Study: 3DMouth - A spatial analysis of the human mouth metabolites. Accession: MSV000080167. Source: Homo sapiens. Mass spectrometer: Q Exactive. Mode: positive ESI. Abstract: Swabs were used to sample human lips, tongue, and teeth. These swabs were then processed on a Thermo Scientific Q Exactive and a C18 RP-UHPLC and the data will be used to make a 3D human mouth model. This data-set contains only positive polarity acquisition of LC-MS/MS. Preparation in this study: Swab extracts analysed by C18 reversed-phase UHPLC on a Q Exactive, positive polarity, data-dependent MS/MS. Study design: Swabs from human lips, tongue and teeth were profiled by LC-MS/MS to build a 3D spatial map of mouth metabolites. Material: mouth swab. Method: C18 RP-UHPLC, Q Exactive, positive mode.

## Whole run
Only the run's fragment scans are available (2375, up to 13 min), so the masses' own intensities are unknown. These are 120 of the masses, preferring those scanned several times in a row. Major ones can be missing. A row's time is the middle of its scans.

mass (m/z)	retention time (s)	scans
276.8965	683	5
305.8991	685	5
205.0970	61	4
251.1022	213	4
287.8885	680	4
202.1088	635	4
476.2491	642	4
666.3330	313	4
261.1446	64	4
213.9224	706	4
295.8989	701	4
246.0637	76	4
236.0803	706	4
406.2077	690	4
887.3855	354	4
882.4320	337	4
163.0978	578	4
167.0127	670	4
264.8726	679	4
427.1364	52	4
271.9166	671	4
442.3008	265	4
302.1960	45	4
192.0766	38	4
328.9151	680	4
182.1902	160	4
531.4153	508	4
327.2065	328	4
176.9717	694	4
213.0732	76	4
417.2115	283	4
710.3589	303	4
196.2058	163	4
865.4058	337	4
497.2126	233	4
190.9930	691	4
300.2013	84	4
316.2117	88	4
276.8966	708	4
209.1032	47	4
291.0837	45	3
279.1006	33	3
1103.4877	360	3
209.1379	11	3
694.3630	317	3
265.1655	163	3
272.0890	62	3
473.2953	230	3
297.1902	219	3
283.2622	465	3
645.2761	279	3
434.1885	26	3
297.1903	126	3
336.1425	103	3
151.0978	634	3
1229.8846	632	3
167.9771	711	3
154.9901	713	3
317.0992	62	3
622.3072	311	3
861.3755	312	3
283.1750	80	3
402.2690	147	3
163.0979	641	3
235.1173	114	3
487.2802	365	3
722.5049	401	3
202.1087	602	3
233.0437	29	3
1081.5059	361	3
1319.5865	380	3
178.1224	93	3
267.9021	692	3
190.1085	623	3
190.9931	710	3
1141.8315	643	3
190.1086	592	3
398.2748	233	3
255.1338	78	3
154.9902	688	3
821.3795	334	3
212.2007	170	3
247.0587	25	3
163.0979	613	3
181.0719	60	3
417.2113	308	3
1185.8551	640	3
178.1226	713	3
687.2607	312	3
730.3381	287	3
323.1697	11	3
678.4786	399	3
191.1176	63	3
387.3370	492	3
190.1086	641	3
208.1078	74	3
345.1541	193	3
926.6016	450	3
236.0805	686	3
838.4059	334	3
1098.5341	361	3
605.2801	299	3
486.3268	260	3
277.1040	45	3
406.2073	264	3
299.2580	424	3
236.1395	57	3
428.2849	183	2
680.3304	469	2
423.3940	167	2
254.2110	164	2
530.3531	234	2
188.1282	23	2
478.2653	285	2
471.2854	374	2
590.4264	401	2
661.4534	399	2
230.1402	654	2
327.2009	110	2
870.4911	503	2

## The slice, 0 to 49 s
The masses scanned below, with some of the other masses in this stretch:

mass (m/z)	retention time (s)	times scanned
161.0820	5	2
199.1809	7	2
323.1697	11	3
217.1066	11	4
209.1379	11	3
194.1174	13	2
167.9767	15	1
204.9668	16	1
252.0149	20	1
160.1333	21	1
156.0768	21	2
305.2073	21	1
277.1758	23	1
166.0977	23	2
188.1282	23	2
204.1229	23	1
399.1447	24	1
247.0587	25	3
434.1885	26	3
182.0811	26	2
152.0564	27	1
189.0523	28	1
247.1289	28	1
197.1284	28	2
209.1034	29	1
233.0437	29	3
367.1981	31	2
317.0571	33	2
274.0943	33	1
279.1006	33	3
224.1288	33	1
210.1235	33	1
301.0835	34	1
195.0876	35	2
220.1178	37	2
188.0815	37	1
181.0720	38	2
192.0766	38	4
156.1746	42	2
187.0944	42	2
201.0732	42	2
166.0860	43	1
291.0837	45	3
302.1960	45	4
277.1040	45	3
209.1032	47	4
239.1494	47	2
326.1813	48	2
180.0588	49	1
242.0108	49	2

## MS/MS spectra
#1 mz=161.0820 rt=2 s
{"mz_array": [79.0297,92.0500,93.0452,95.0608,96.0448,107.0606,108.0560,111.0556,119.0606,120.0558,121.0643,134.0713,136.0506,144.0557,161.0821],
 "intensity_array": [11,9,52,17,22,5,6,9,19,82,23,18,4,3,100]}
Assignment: The ion is C8H9N4+.
Peak formulas, by exact mass:
- 161.0821 precursor
- 144.0557 C8H6N3+ loss of NH3
- 134.0713 C7H8N3+ loss of HCN
- 121.0643 C6H7N3+•
- 120.0558 C6H6N3+ loss of C2H3N
- 119.0606 C7H7N2+ loss of CH2N2
- 108.0560 C5H6N3+ loss of C3H3N
- 107.0606 C6H7N2+ loss of C2H2N2
- 95.0608 C5H7N2+ loss of C3H2N2
- 93.0452 C5H5N2+ loss of C3H4N2
- 92.0500 C6H6N+ loss of C2H3N3
- 79.0297 C4H3N2+ loss of C4H6N2

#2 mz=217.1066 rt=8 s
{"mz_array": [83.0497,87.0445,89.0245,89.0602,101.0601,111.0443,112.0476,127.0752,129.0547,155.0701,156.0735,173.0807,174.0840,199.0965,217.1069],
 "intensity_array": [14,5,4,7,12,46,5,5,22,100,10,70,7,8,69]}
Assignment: The ion is C10H17O5+.
Peak formulas, by exact mass:
- 217.1069 precursor
- 199.0965 C10H15O4+ loss of H2O
- 173.0807 C8H13O4+ loss of C2H4O
- 129.0547 C6H9O3+ loss of C4H8O2
- 127.0752 C7H11O2+ loss of C3H6O3
- 111.0443 C6H7O2+
- 101.0601 C5H9O2+
- 89.0602 C4H9O2+
- 87.0445 C4H7O2+
- 83.0497 C5H7O+

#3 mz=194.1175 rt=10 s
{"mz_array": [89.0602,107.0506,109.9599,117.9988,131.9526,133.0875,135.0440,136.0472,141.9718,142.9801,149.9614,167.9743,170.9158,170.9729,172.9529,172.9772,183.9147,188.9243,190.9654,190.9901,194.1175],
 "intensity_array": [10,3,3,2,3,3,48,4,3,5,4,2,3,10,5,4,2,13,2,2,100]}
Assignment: The ion is C11H16NO2+.
Peak formulas, by exact mass:
- 194.1175 precursor
- 135.0440 C8H7O2+ loss of C3H9N

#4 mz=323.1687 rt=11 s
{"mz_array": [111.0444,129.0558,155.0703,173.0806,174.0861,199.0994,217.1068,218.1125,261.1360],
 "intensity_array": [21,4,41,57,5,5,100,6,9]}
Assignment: The ion is C14H27O8+. Class: Fatty Acyls.
Peak formulas, by exact mass:
- 217.1068 C10H17O5+
- 173.0806 C8H13O4+
- 129.0558 C6H9O3+
- 111.0444 C6H7O2+

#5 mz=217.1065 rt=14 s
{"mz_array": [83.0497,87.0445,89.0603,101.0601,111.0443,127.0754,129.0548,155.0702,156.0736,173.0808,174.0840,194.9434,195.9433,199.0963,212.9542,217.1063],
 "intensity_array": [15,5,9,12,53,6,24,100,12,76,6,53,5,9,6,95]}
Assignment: The ion is C10H17O5+. Possibly formed in the source.
Peak formulas, by exact mass:
- 217.1063 precursor
- 199.0963 C10H15O4+ loss of H2O
- 173.0808 C8H13O4+ loss of C2H4O
- 129.0548 C6H9O3+ loss of C4H8O2
- 127.0754 C7H11O2+ loss of C3H6O3
- 111.0443 C6H7O2+
- 101.0601 C5H9O2+
- 89.0603 C4H9O2+
- 87.0445 C4H7O2+
- 83.0497 C5H7O+

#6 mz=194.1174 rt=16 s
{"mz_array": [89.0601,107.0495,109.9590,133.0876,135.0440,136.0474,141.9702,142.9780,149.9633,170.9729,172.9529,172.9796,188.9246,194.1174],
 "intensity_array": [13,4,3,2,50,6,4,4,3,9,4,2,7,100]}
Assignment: The ion is C11H16NO2+.
Peak formulas, by exact mass:
- 194.1174 precursor
- 135.0440 C8H7O2+ loss of C3H9N
- 107.0495 C7H7O+ loss of C4H9NO

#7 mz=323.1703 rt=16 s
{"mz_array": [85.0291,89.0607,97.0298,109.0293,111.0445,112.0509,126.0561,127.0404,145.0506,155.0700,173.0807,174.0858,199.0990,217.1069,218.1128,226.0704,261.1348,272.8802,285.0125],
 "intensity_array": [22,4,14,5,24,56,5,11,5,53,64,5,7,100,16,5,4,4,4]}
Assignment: The ion is C14H27O8+.
Peak formulas, by exact mass:
- 261.1348 C12H21O6+ loss of C2H6O2
- 217.1069 C10H17O5+
- 173.0807 C8H13O4+
- 145.0506 C6H9O4+
- 111.0445 C6H7O2+
- 109.0293 C6H5O2+
- 89.0607 C4H9O2+
- 85.0291 C4H5O2+

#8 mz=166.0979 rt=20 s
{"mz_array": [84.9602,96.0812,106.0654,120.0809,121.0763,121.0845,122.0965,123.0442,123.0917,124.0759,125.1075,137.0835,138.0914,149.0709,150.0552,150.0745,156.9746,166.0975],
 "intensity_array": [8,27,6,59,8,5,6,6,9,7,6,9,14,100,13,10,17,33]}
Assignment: Likely formula C8H11N3O ([M+H]+, ion C8H12N3O+).
Possible structures for C8H11N3O [M+H]+ (probability):
- (3-amino-4-methylphenyl)urea, Cc1ccc(NC(N)=O)cc1N (25%)
- (5-amino-2-methylphenyl)urea, Cc1ccc(N)cc1NC(N)=O (11%)
- (3-amino-2-methylphenyl)urea, Cc1c(N)cccc1NC(N)=O (3%)
- something else (61%)
Peak formulas, by exact mass:
- 166.0975 precursor
- 149.0709 C8H9N2O+ loss of NH3
- 124.0759 C7H10NO+ loss of CH2N2
- 123.0917 C7H11N2+ loss of HNCO
- 121.0763 C7H9N2+ loss of CH3NO
- 106.0654 C7H8N+ loss of CH4N2O
- 96.0812 C6H10N+ loss of C2H2N2O

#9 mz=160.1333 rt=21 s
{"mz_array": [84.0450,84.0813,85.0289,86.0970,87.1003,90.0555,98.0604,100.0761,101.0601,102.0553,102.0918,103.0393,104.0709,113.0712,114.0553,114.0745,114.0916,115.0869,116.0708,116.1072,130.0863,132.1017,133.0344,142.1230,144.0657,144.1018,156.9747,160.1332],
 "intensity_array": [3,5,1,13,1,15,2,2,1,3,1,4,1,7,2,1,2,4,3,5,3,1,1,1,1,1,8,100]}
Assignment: The ion is C8H18NO2+.
Peak formulas, by exact mass:
- 160.1332 precursor
- 144.1018 C7H14NO2+ loss of CH4
- 142.1230 C8H16NO+ loss of H2O
- 132.1017 C6H14NO2+ loss of C2H4
- 130.0863 C6H12NO2+ loss of C2H6
- 116.1072 C6H14NO+ loss of C2H4O
- 116.0708 C5H10NO2+ loss of C3H8
- 114.0916 C6H12NO+ loss of C2H6O
- 104.0709 C4H10NO2+ loss of C4H8
- 102.0918 C5H12NO+ loss of C3H6O
- 102.0553 C4H8NO2+ loss of C4H10
- 101.0601 C5H9O2+ loss of C3H9N
- 100.0761 C5H10NO+ loss of C3H8O
- 98.0604 C5H8NO+
- 90.0555 C3H8NO2+ loss of C5H10
- 86.0970 C5H12N+ loss of C3H6O2
- 85.0289 C4H5O2+
- 84.0813 C5H10N+ loss of C3H8O2
- 84.0450 C4H6NO+

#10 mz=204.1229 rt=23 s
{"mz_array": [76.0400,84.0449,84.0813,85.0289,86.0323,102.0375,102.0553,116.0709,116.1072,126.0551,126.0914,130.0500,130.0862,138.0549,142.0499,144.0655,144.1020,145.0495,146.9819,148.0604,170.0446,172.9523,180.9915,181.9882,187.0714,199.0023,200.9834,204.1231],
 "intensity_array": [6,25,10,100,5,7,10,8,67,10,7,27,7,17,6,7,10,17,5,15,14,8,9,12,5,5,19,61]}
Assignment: The ion is C9H18NO4+.
Peak formulas, by exact mass:
- 204.1231 precursor
- 148.0604 C5H10NO4+ loss of C4H8
- 145.0495 C6H9O4+ loss of C3H9N
- 144.1020 C7H14NO2+ loss of C2H4O2
- 144.0655 C6H10NO3+ loss of C3H8O
- 142.0499 C6H8NO3+
- 138.0549 C7H8NO2+
- 130.0862 C6H12NO2+ loss of C3H6O2
- 130.0500 C5H8NO3+ loss of C4H10O
- 126.0914 C7H12NO+ loss of C2H6O3
- 126.0551 C6H8NO2+
- 116.1072 C6H14NO+ loss of C3H4O3
- 116.0709 C5H10NO2+ loss of C4H8O2
- 102.0553 C4H8NO2+
- 85.0289 C4H5O2+
- 84.0813 C5H10N+
- 84.0449 C4H6NO+
- 76.0400 C2H6NO2+

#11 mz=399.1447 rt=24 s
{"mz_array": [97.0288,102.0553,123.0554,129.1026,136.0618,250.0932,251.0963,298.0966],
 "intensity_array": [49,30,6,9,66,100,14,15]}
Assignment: [M+H]+, C15H22N6O5S, C[S+](CCC(N)C(=O)[O-])CC1OC(n2cnc3c(N)ncnc32)C(O)C1O, S-adenosyl-L-methionine [level 2].
Peak formulas, by exact mass:
- 298.0966 C11H16N5O3S+
- 250.0932 C10H12N5O3+
- 136.0618 C5H6N5+ protonated adenine
- 102.0553 C4H8NO2+
- 97.0288 C5H5O2+

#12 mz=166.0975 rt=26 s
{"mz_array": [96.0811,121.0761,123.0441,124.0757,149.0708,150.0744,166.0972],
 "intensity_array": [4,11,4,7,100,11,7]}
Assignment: Likely formula C8H11N3O ([M+H]+, ion C8H12N3O+).
Possible structures for C8H11N3O [M+H]+ (probability):
- (3-amino-4-methylphenyl)urea, Cc1ccc(NC(N)=O)cc1N (25%)
- (5-amino-2-methylphenyl)urea, Cc1ccc(N)cc1NC(N)=O (11%)
- (3-amino-2-methylphenyl)urea, Cc1c(N)cccc1NC(N)=O (3%)
- something else (61%)
Peak formulas, by exact mass:
- 166.0972 precursor
- 149.0708 C8H9N2O+ loss of NH3
- 124.0757 C7H10NO+ loss of CH2N2
- 121.0761 C7H9N2+ loss of CH3NO
- 96.0811 C6H10N+ loss of C2H2N2O

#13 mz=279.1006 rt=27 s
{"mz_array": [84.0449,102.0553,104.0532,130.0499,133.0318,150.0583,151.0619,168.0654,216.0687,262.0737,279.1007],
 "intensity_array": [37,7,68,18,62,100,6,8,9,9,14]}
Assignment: Neutral formula C10H18N2O5S ([M+H]+); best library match gamma-Glutamylmethionine, SMILES CSCCC(NC(=O)CCC(N)C(=O)O)C(=O)O.
Peak formulas, by exact mass:
- 279.1007 precursor
- 262.0737 C10H16NO5S+ loss of NH3
- 216.0687 C9H14NO3S+ loss of CH5NO2
- 168.0654 C8H10NO3+
- 150.0583 C5H12NO2S+
- 133.0318 C5H9O2S+
- 130.0499 C5H8NO3+
- 104.0532 C4H10NS+
- 102.0553 C4H8NO2+
- 84.0449 C4H6NO+

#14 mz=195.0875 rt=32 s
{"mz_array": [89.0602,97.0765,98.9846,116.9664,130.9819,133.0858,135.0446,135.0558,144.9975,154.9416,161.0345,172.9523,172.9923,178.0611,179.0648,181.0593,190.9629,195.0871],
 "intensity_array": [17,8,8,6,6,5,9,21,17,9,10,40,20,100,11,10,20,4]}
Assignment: The ion is C8H11N4O2+.
Peak formulas, by exact mass:
- 195.0871 precursor
- 178.0611 C8H8N3O2+ loss of NH3
- 135.0558 C7H7N2O+ loss of CH4N2O
- 97.0765 C5H9N2+ loss of C3H2N2O2

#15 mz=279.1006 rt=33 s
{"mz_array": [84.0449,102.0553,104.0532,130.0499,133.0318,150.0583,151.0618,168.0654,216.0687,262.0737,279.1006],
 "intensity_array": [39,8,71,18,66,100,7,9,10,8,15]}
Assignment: [M+H]+ of gamma-Glutamylmethionine (C10H18N2O5S); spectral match. CSCCC(NC(=O)CCC(N)C(=O)O)C(=O)O.
Peak formulas, by exact mass:
- 279.1006 precursor
- 262.0737 C10H16NO5S+ loss of NH3
- 216.0687 C9H14NO3S+ loss of CH5NO2
- 168.0654 C8H10NO3+
- 150.0583 C5H12NO2S+
- 133.0318 C5H9O2S+
- 130.0499 C5H8NO3+
- 104.0532 C4H10NS+
- 102.0553 C4H8NO2+
- 84.0449 C4H6NO+

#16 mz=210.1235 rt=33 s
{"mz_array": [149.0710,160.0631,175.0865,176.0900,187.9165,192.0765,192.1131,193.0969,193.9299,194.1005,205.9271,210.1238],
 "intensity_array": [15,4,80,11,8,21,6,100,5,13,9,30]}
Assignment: Likely formula C10H15N3O2 ([M+H]+, ion C10H16N3O2+).
Peak formulas, by exact mass:
- 210.1238 precursor
- 193.0969 C10H13N2O2+ loss of NH3
- 192.1131 C10H14N3O+ loss of H2O
- 175.0865 C10H11N2O+ loss of H2O + NH3
- 149.0710 C8H9N2O+ loss of C2H7NO

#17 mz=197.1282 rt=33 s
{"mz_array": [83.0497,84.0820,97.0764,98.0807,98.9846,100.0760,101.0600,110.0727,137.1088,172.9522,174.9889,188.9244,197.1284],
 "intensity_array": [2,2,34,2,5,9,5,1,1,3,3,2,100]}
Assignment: Likely formula C10H16N2O2 ([M+H]+, ion C10H17N2O2+).
Peak formulas, by exact mass:
- 197.1284 precursor
- 101.0600 C5H9O2+ loss of C5H8N2
- 100.0760 C5H10NO+ loss of C5H7NO
- 97.0764 C5H9N2+
- 83.0497 C5H7O+

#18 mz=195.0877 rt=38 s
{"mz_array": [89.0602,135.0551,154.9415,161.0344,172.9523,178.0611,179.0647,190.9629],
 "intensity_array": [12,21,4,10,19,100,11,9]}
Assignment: The ion is C8H11N4O2+.
Possible structures for C8H10N4O2 [M+H]+ (probability):
- [3-(carbamoylamino)phenyl]urea, NC(=O)Nc1cccc(NC(N)=O)c1 (38%)
- 3-(2-carbamoylhydrazinyl)benzamide, NC(=O)NNc1cccc(C(N)=O)c1 (4%)
- something else (58%)
Peak formulas, by exact mass:
- 178.0611 C8H8N3O2+ loss of NH3
- 135.0551 C7H7N2O+ loss of CH4N2O

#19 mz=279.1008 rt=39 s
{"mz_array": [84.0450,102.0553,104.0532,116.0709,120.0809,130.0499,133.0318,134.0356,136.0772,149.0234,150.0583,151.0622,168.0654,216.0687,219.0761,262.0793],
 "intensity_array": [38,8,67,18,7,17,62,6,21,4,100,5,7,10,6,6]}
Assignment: Level 3: C10H18N2O5S | [M+H]+ | gamma-Glutamylmethionine or isomer | CSCCC(NC(=O)CCC(N)C(=O)O)C(=O)O.
Peak formulas, by exact mass:
- 216.0687 C9H14NO3S+ loss of CH5NO2
- 168.0654 C8H10NO3+
- 150.0583 C5H12NO2S+
- 133.0318 C5H9O2S+
- 130.0499 C5H8NO3+
- 104.0532 C4H10NS+
- 102.0553 C4H8NO2+
- 84.0450 C4H6NO+

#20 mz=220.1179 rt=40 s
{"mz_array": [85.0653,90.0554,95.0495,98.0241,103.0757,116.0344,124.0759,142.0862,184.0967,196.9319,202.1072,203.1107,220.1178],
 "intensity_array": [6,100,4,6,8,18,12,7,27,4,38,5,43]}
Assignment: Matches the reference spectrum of pantothenic acid. Formula C9H17NO5, ion [M+H]+, structure CC(C)(CO)C(O)C(=O)NCCC(=O)O.
Peak formulas, by exact mass:
- 220.1178 precursor
- 202.1072 C9H16NO4+ loss of H2O
- 184.0967 C9H14NO3+ loss of 2 H2O
- 142.0862 C7H12NO2+ loss of C2H6O3
- 124.0759 C7H10NO+
- 116.0344 C4H6NO3+
- 103.0757 C5H11O2+
- 98.0241 C4H4NO2+
- 95.0495 C6H7O+
- 90.0554 C3H8NO2+
- 85.0653 C5H9O+

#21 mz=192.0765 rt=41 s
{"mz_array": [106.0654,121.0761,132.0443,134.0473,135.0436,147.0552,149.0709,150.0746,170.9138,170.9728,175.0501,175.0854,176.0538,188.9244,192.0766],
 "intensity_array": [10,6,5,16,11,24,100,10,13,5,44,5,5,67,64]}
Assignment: Likely formula C9H9N3O2 ([M+H]+, ion C9H10N3O2+).
Peak formulas, by exact mass:
- 192.0766 precursor
- 175.0501 C9H7N2O2+ loss of NH3
- 149.0709 C8H9N2O+ loss of HNCO
- 147.0552 C8H7N2O+ loss of CH3NO
- 135.0436 C8H7O2+ loss of CH3N3
- 134.0473 C7H6N2O+•
- 132.0443 C8H6NO+ loss of CH4N2O
- 121.0761 C7H9N2+ loss of C2HNO2
- 106.0654 C7H8N+ loss of C2H2N2O2

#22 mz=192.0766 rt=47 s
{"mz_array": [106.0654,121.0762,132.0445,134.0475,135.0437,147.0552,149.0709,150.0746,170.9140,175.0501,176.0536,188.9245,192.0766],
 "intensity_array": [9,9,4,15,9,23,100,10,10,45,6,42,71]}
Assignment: Likely formula C9H9N3O2 ([M+H]+, ion C9H10N3O2+).
Peak formulas, by exact mass:
- 192.0766 precursor
- 175.0501 C9H7N2O2+ loss of NH3
- 149.0709 C8H9N2O+ loss of HNCO
- 147.0552 C8H7N2O+ loss of CH3NO
- 135.0437 C8H7O2+ loss of CH3N3
- 134.0475 C7H6N2O+•
- 132.0445 C8H6NO+ loss of CH4N2O
- 121.0762 C7H9N2+ loss of C2HNO2
- 106.0654 C7H8N+ loss of C2H2N2O2

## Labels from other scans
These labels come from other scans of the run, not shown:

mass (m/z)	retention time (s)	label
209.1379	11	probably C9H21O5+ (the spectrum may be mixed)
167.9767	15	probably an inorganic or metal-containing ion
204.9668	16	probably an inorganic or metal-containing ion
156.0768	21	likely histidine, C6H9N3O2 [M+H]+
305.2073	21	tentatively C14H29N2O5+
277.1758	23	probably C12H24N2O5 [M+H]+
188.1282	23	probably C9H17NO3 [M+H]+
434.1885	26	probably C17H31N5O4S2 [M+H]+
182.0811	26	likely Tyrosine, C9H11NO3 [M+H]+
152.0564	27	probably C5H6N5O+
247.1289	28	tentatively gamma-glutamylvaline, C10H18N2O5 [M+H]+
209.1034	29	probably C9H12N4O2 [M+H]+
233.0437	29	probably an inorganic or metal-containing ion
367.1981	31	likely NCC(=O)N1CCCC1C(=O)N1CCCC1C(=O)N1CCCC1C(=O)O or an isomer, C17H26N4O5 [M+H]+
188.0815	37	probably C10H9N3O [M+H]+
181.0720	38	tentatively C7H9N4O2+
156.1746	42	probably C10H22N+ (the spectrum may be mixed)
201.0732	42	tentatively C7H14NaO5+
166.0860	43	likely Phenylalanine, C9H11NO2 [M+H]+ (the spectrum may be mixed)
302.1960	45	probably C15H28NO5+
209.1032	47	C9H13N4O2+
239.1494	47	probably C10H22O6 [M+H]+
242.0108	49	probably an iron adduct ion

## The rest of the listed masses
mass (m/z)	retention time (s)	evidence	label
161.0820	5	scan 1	C8H9N4+
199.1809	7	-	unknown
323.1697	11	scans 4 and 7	C14H27O8+
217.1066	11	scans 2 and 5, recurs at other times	C10H17O5+ (perhaps background, or a peak's tail)
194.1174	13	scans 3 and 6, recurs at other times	C11H16NO2+ (perhaps background, or a peak's tail)
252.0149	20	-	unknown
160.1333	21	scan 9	C8H18NO2+
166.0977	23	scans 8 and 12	probably C8H11N3O [M+H]+
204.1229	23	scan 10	C9H18NO4+
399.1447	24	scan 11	putatively S-adenosyl-L-methionine, C15H22N6O5S [M+H]+
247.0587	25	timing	probably [M+K]+ of the molecule that gives 209.1034 (C9H12N4O2)
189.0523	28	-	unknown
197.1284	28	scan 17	probably C10H16N2O2 [M+H]+
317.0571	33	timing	probably [M+K]+ of the molecule that gives 279.1006 (putatively gamma-Glutamylmethionine)
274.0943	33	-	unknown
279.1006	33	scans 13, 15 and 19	putatively gamma-Glutamylmethionine, C10H18N2O5S [M+H]+
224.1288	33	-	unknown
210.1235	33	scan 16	probably C10H15N3O2 [M+H]+
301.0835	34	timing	probably [M+Na]+ of the molecule that gives 279.1006 (putatively gamma-Glutamylmethionine)
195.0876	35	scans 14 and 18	C8H11N4O2+
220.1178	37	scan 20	putatively pantothenic acid, C9H17NO5 [M+H]+
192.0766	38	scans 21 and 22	probably C9H9N3O2 [M+H]+
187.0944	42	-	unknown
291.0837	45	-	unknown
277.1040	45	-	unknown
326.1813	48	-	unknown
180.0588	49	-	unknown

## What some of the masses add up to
- At 29 s, 2 masses probably come from one molecule, C9H12N4O2: 209.1034 [M+H]+ and 247.0587 [M+K]+.
- At 33 s, 3 masses probably come from one molecule, putatively gamma-Glutamylmethionine (C10H18N2O5S): 279.1006 [M+H]+, 301.0835 [M+Na]+ and 317.0571 [M+K]+.